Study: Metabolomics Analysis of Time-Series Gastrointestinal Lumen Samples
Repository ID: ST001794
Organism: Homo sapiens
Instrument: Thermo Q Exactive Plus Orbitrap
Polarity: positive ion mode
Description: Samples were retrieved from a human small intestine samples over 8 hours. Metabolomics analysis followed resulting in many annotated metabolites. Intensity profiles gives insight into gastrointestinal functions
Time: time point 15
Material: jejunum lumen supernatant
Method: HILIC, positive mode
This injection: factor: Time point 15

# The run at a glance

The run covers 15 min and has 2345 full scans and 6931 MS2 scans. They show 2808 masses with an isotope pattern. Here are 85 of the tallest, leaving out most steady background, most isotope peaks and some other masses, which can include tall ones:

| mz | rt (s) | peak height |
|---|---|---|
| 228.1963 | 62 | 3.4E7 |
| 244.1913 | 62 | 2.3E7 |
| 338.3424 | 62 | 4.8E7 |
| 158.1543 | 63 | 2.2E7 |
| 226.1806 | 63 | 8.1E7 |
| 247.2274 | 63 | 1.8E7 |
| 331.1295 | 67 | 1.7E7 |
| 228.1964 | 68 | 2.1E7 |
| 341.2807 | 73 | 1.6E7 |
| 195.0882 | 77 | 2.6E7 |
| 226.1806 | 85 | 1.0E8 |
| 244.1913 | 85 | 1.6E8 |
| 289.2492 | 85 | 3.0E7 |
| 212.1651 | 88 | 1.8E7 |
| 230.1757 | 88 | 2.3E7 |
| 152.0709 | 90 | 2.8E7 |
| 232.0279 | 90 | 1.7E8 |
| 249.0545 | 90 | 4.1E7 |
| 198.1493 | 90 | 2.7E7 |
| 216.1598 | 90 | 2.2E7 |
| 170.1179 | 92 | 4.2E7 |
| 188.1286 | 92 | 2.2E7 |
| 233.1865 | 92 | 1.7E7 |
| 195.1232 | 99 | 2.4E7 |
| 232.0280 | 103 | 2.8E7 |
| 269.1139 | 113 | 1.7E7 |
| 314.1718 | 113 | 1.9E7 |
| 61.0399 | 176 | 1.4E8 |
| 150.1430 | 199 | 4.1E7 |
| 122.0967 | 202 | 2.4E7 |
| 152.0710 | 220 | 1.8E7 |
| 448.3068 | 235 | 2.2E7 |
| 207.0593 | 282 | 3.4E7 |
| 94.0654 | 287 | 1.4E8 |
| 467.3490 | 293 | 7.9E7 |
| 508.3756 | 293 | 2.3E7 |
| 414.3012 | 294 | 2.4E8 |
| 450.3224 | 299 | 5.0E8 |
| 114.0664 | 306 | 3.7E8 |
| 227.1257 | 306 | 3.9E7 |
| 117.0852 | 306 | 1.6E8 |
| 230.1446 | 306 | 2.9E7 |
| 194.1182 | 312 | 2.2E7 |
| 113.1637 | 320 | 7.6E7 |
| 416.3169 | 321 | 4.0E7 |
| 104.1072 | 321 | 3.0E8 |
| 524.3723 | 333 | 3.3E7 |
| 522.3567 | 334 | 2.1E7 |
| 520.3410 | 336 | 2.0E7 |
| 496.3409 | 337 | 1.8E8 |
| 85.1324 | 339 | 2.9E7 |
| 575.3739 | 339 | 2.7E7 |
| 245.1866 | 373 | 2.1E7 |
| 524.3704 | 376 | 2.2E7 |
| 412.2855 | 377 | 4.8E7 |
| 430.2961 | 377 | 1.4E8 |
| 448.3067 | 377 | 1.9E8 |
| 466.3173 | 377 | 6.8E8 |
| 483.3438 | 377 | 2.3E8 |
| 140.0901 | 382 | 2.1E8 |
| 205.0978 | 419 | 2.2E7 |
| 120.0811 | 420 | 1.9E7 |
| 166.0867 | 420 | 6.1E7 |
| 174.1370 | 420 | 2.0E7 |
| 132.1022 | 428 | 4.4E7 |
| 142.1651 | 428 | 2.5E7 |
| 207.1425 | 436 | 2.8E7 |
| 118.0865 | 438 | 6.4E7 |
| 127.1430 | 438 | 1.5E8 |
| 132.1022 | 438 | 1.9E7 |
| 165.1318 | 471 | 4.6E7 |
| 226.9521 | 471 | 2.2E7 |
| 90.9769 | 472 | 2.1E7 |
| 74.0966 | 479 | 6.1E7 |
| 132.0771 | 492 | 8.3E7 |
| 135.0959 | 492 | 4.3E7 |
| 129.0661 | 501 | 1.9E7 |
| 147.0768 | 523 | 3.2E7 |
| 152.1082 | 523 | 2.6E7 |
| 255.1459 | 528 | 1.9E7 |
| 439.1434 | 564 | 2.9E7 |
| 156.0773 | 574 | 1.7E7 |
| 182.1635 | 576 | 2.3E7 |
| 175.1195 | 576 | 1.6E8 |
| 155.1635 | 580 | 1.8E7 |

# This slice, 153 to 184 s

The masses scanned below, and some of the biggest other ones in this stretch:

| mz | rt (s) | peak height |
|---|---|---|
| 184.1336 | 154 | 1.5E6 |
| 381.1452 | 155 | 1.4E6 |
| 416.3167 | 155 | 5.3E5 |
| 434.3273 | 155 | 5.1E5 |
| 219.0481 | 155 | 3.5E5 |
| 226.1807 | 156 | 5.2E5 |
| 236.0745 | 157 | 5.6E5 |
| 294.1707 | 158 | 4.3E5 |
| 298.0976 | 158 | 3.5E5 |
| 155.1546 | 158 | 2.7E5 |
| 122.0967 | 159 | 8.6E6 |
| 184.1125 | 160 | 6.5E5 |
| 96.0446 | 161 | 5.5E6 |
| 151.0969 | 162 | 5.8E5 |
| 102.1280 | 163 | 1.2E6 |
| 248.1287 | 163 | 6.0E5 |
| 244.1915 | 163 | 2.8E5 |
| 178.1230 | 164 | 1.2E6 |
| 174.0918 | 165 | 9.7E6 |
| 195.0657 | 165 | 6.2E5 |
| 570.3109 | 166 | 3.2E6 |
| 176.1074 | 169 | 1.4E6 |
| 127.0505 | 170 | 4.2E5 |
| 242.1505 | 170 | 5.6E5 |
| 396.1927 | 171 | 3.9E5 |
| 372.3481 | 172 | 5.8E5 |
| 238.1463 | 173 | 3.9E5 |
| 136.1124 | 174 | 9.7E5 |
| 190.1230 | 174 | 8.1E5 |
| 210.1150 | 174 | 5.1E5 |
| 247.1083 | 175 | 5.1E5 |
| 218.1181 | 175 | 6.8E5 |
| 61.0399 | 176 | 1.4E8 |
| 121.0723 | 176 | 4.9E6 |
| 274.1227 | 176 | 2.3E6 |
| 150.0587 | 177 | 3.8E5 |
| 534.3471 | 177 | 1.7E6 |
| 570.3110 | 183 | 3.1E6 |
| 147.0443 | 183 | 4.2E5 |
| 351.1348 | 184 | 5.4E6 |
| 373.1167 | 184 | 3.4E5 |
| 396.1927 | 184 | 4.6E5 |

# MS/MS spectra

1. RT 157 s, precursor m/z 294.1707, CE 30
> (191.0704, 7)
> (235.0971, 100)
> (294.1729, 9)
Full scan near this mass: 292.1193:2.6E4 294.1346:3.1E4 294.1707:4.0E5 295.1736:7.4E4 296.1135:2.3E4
Composition C16H24NO4+; not identified further. Confidence 0.92.
Fragment ions: m/z 191.0704 C11H11O3+; m/z 235.0971 C13H15O4+; m/z 294.1729 precursor

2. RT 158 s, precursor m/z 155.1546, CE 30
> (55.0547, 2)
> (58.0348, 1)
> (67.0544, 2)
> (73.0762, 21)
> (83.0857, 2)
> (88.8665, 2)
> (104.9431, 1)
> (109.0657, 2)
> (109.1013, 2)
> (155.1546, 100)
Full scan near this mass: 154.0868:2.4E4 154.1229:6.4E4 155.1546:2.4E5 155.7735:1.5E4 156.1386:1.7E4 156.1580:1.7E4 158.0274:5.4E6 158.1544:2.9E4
Likely formula C9H18N2 ([M+H]+, ion C9H19N2+). Confidence 0.85. Likely class: Organonitrogen compounds.
Structure candidates for C9H18N2 [M+H]+, most likely first: N'-cyclohexyl-N,N-dimethylmethanimidamide, CN(C)C=NC1CCCCC1: 0.07; N'-cyclohexylpropanimidamide, CCC(N)=NC1CCCCC1: 0.05; not listed: 0.88
Fragment ions: m/z 55.0547 C4H7+; m/z 67.0544 C5H7+; m/z 73.0762 C3H9N2+; m/z 83.0857 C6H11+; m/z 109.1013 C8H13+; m/z 155.1546 precursor

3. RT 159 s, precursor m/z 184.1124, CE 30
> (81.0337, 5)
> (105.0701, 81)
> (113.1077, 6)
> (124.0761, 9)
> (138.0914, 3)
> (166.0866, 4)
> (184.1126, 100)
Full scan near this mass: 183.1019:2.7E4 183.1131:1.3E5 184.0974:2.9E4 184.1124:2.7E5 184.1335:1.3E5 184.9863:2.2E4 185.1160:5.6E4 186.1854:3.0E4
Likely formula C13H14N ([M]+, ion C13H14N+). Confidence 0.97.
Structure candidates for C13H14N [M]+, most likely first: 1-[(3-methylphenyl)methyl]pyridin-1-ium, Cc1cccc(C[n+]2ccccc2)c1: 0.18; 1-(2-phenylethyl)pyridin-1-ium, c1ccc(CC[n+]2ccccc2)cc1: 0.14; 1-[(2-methylphenyl)methyl]pyridin-1-ium, Cc1ccccc1C[n+]1ccccc1: 0.08; not listed: 0.60
Fragment ions: m/z 105.0701 C8H9+; m/z 184.1126 precursor

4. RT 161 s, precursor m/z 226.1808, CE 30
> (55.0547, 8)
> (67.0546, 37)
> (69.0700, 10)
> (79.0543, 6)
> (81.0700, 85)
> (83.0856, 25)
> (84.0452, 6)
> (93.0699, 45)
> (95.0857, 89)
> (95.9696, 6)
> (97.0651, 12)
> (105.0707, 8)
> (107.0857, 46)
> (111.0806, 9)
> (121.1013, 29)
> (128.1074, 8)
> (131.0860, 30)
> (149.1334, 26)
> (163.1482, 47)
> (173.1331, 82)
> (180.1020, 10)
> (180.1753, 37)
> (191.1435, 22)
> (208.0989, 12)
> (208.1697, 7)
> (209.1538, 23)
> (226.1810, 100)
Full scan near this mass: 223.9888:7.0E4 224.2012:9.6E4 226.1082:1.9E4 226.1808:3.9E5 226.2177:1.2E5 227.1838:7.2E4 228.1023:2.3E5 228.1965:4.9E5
Composition C13H24NO2+; not identified further. Confidence 0.99.
Fragment ions: m/z 55.0547 C4H7+; m/z 67.0546 C5H7+; m/z 69.0700 C5H9+; m/z 79.0543 C6H7+; m/z 81.0700 C6H9+; m/z 83.0856 C6H11+; m/z 84.0452 C4H6NO+; m/z 93.0699 C7H9+; m/z 95.0857 C7H11+; m/z 97.0651 C6H9O+; m/z 105.0707 C8H9+; m/z 107.0857 C8H11+; m/z 111.0806 C7H11O+; m/z 121.1013 C9H13+; m/z 128.1074 C7H14NO+; m/z 131.0860 C10H11+; m/z 149.1334 C11H17+; m/z 163.1482 C12H19+; m/z 173.1331 C13H17+; m/z 180.1753 C12H22N+; m/z 191.1435 C13H19O+; m/z 208.1697 C13H22NO+; m/z 209.1538 C13H21O2+; m/z 226.1810 precursor

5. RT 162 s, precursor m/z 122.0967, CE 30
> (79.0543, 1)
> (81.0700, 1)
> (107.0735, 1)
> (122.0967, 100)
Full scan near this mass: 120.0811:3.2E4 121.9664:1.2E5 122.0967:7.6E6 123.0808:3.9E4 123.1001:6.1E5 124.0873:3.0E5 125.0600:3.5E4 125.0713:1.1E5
Composition C8H12N+; not identified further. Confidence 1.00.
Fragment ions: m/z 79.0543 C6H7+; m/z 81.0700 C6H9+; m/z 107.0735 C7H9N+•; m/z 122.0967 precursor

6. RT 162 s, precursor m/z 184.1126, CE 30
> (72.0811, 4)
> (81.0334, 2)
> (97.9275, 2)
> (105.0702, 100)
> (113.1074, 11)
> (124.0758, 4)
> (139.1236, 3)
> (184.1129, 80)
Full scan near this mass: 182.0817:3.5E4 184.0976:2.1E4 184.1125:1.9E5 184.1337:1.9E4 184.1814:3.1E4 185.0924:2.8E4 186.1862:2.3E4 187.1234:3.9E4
Likely formula C13H14N ([M]+, ion C13H14N+). Confidence 0.97.
Structure candidates for C13H14N [M]+, most likely first: 1-[(3-methylphenyl)methyl]pyridin-1-ium, Cc1cccc(C[n+]2ccccc2)c1: 0.18; 1-(2-phenylethyl)pyridin-1-ium, c1ccc(CC[n+]2ccccc2)cc1: 0.14; 1-[(2-methylphenyl)methyl]pyridin-1-ium, Cc1ccccc1C[n+]1ccccc1: 0.08; not listed: 0.60
Fragment ions: m/z 105.0702 C8H9+; m/z 184.1129 precursor

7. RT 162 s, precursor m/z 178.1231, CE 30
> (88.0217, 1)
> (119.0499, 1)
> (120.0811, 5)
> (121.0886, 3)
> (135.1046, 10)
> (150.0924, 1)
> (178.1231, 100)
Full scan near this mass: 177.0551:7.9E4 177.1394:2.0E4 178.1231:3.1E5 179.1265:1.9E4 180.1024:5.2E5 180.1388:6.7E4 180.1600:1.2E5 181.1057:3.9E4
Composition C11H16NO+; not identified further. Confidence 1.00.
Structure candidates, most likely first: dimethyl-(2-oxopropyl)-phenylazanium, CC(=O)C[N+](C)(C)c1ccccc1 as [M]+: 0.36; (4-acetylphenyl)-trimethylazanium, CC(=O)c1ccc([N+](C)(C)C)cc1 as [M]+: 0.15; (3-acetylphenyl)-trimethylazanium, CC(=O)c1cccc([N+](C)(C)C)c1 as [M]+: 0.05; CC(=O)c1c(C)c(C)n2c1CCC2 as [M+H]+: 0.03; not listed: 0.41
Fragment ions: m/z 119.0499 C8H7O+; m/z 120.0811 C8H10N+; m/z 121.0886 C8H11N+•; m/z 135.1046 C9H13N+•; m/z 150.0924 C9H12NO+; m/z 178.1231 precursor

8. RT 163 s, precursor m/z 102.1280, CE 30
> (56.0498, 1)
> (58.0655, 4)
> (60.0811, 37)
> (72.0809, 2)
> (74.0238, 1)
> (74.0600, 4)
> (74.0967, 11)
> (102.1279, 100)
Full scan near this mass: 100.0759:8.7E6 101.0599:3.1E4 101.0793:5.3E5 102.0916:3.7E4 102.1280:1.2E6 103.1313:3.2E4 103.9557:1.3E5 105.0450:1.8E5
Composition C6H16N+; not identified further. Confidence 1.00. Likely class: Organonitrogen compounds.
Fragment ions: m/z 58.0655 C3H8N+; m/z 60.0811 C3H10N+; m/z 72.0809 C4H10N+; m/z 74.0967 C4H12N+; m/z 102.1279 precursor

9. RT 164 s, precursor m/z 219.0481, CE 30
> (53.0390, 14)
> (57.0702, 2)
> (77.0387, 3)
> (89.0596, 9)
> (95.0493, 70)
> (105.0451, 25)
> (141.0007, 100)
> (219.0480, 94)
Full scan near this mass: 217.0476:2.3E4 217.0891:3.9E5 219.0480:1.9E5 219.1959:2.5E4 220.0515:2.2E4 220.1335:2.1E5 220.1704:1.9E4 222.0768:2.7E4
Composition C12H11O2S+; not identified further. Confidence 1.00. Likely class: Benzene and substituted derivatives.
Fragment ions: m/z 53.0390 C4H5+; m/z 95.0493 C6H7O+; m/z 141.0007 C6H5O2S+; m/z 219.0480 precursor

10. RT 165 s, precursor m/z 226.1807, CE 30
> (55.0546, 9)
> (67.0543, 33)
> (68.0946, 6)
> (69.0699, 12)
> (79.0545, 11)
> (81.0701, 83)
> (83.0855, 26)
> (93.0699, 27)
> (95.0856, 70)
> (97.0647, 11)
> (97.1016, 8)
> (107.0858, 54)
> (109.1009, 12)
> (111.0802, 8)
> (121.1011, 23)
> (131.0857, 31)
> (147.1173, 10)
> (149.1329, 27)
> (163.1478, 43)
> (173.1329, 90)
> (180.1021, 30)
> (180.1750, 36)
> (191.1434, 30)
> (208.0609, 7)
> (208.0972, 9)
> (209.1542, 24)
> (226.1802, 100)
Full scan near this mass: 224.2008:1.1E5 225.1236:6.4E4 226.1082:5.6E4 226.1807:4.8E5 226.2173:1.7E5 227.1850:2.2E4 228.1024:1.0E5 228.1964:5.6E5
Composition C13H24NO2+; not identified further. Confidence 0.99.
Fragment ions: m/z 55.0546 C4H7+; m/z 67.0543 C5H7+; m/z 69.0699 C5H9+; m/z 79.0545 C6H7+; m/z 81.0701 C6H9+; m/z 83.0855 C6H11+; m/z 93.0699 C7H9+; m/z 95.0856 C7H11+; m/z 97.0647 C6H9O+; m/z 97.1016 C7H13+; m/z 107.0858 C8H11+; m/z 109.1009 C8H13+; m/z 111.0802 C7H11O+; m/z 121.1011 C9H13+; m/z 131.0857 C10H11+; m/z 147.1173 C11H15+; m/z 149.1329 C11H17+; m/z 163.1478 C12H19+; m/z 173.1329 C13H17+; m/z 180.1750 C12H22N+; m/z 191.1434 C13H19O+; m/z 209.1542 C13H21O2+; m/z 226.1802 precursor

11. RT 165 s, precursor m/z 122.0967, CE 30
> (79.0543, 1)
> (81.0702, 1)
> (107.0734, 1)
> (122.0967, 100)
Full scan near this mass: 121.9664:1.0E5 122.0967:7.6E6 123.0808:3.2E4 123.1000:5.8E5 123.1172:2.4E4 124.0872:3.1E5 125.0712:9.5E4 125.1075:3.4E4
Composition C8H12N+; not identified further. Confidence 1.00.
Fragment ions: m/z 79.0543 C6H7+; m/z 81.0702 C6H9+; m/z 107.0734 C7H9N+•; m/z 122.0967 precursor

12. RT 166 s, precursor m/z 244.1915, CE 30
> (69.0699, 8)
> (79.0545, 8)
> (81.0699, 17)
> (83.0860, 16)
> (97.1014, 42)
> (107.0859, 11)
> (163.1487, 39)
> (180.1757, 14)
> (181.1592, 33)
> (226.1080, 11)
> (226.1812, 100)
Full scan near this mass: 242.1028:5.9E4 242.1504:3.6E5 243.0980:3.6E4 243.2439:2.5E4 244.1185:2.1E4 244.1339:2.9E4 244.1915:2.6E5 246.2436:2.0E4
Likely formula C13H25NO3 ([M+H]+, ion C13H26NO3+). Confidence 0.95. Likely class: Fatty Acyls.
Structure candidates for C13H25NO3 [M+H]+, most likely first: 12-formamidododecanoic acid, O=CNCCCCCCCCCCCC(=O)O: 0.16; N-Undecanoylglycine, CCCCCCCCCCC(=O)NCC(=O)O: 0.09; 13-amino-13-oxotridecanoic acid, NC(=O)CCCCCCCCCCCC(=O)O (in silico): 0.03; not listed: 0.72
Fragment ions: m/z 69.0699 C5H9+; m/z 79.0545 C6H7+; m/z 81.0699 C6H9+; m/z 83.0860 C6H11+; m/z 97.1014 C7H13+; m/z 107.0859 C8H11+; m/z 163.1487 C12H19+; m/z 180.1757 C12H22N+; m/z 181.1592 C12H21O+; m/z 226.1812 C13H24NO2+

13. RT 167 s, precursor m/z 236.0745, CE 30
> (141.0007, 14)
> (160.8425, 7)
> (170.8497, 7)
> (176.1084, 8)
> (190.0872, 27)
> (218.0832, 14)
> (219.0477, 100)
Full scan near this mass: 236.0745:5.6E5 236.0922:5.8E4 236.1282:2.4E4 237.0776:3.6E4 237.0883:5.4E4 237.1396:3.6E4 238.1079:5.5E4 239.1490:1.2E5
Composition C12H14NO2S+; not identified further. Confidence 0.91.
Fragment ions: m/z 141.0007 C6H5O2S+; m/z 176.1084 C11H14NO+; m/z 190.0872 C11H12NO2+; m/z 219.0477 C12H11O2S+

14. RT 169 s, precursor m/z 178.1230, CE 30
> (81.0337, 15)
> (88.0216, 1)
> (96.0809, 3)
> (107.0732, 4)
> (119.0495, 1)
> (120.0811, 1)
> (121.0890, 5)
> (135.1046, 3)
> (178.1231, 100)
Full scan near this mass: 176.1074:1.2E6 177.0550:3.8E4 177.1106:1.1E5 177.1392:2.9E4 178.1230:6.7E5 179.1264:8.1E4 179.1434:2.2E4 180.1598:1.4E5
Composition C11H16NO+; not identified further. Confidence 0.97.
Fragment ions: m/z 81.0337 C5H5O+; m/z 96.0809 C6H10N+; m/z 107.0732 C7H9N+•; m/z 119.0495 C8H7O+; m/z 120.0811 C8H10N+; m/z 121.0890 C8H11N+•; m/z 135.1046 C9H13N+•; m/z 178.1231 precursor

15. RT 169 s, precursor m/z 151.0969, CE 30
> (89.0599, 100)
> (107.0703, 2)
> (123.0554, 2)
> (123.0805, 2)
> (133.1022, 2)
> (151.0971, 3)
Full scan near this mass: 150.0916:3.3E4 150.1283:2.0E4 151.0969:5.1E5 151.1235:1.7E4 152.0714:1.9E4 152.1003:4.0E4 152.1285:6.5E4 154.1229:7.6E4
[M+H]+ of C6H14O4, probably Triethylene glycol, OCCOCCOCCO. Confidence 0.81. Likely class: Organooxygen compounds.
Structure candidates for C6H14O4 [M+H]+, most likely first: Triethylene glycol, OCCOCCOCCO: 0.81; not listed: 0.19
Fragment ions: m/z 89.0599 C4H9O2+; m/z 151.0971 precursor

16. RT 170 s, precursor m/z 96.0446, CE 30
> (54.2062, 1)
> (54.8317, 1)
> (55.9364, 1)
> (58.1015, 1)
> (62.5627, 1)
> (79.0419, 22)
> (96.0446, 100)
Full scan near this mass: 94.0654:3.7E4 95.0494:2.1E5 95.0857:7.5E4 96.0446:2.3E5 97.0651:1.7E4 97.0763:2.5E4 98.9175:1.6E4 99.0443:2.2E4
Likely formula C5H5NO ([M+H]+, ion C5H6NO+). A better scan would help confirm this. Confidence 0.71.
Structure candidates for C5H5NO [M+H]+, most likely first: Pyridine-N-oxide, [O-][n+]1ccccc1: 0.24; not listed: 0.76
Fragment ions: m/z 79.0419 C5H5N+•; m/z 96.0446 precursor

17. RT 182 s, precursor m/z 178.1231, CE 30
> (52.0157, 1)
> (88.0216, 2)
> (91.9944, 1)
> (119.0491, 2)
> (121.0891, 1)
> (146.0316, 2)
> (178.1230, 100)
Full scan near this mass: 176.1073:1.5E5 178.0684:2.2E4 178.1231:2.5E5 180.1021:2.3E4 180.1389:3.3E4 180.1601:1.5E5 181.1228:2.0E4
Tentative composition C11H16NO+.

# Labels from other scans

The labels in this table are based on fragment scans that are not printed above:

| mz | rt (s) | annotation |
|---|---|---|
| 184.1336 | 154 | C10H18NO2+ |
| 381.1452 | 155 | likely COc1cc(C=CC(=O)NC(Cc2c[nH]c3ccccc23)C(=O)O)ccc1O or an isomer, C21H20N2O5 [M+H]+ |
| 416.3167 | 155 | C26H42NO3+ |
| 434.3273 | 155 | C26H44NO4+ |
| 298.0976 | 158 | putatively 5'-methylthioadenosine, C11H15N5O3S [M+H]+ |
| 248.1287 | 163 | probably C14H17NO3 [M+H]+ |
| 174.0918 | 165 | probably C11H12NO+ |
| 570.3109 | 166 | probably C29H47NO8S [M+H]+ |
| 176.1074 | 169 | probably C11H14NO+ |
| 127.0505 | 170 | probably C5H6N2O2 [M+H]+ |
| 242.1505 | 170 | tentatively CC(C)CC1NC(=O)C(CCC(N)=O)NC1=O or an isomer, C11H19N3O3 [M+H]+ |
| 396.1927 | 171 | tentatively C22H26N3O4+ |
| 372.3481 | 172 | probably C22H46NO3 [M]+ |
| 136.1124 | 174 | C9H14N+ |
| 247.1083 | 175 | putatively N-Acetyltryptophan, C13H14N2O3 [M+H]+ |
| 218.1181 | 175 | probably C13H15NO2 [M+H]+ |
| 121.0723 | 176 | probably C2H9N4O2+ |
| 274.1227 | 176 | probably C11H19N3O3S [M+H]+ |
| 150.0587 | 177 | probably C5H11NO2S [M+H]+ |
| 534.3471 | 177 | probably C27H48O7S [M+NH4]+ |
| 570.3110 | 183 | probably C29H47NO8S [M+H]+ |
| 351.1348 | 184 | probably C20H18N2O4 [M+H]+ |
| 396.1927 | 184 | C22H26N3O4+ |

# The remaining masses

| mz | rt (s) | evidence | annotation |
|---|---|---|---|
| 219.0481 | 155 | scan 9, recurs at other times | C12H11O2S+ (perhaps background, or a peak's tail) |
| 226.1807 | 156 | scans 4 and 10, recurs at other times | C13H24NO2+ (perhaps background, or a peak's tail) |
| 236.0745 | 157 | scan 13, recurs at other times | C12H14NO2S+ (perhaps background, or a peak's tail) |
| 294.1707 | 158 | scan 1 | C16H24NO4+ |
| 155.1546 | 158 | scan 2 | probably C9H18N2 [M+H]+ |
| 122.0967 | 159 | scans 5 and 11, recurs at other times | C8H12N+ (perhaps background, or a peak's tail) |
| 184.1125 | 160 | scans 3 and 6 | probably C13H14N [M]+ |
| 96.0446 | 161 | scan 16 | probably C5H5NO [M+H]+ |
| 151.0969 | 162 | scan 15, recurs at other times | likely Triethylene glycol, C6H14O4 [M+H]+, usually a lab contaminant (perhaps background, or a peak's tail) |
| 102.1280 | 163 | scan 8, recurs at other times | C6H16N+ (perhaps background, or a peak's tail) |
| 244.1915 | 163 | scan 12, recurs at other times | probably C13H25NO3 [M+H]+ (perhaps background, or a peak's tail) |
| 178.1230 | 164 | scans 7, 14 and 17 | C11H16NO+ |
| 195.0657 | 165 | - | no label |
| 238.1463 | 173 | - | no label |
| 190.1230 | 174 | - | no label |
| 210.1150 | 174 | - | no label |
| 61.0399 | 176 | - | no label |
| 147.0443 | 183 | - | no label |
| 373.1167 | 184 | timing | probably [M+Na]+ of the molecule that gives 351.1348 (C20H18N2O4) |

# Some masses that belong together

- At 184 s, 2 masses probably come from one molecule, C20H18N2O4: 351.1348 [M+H]+ and 373.1167 [M+Na]+.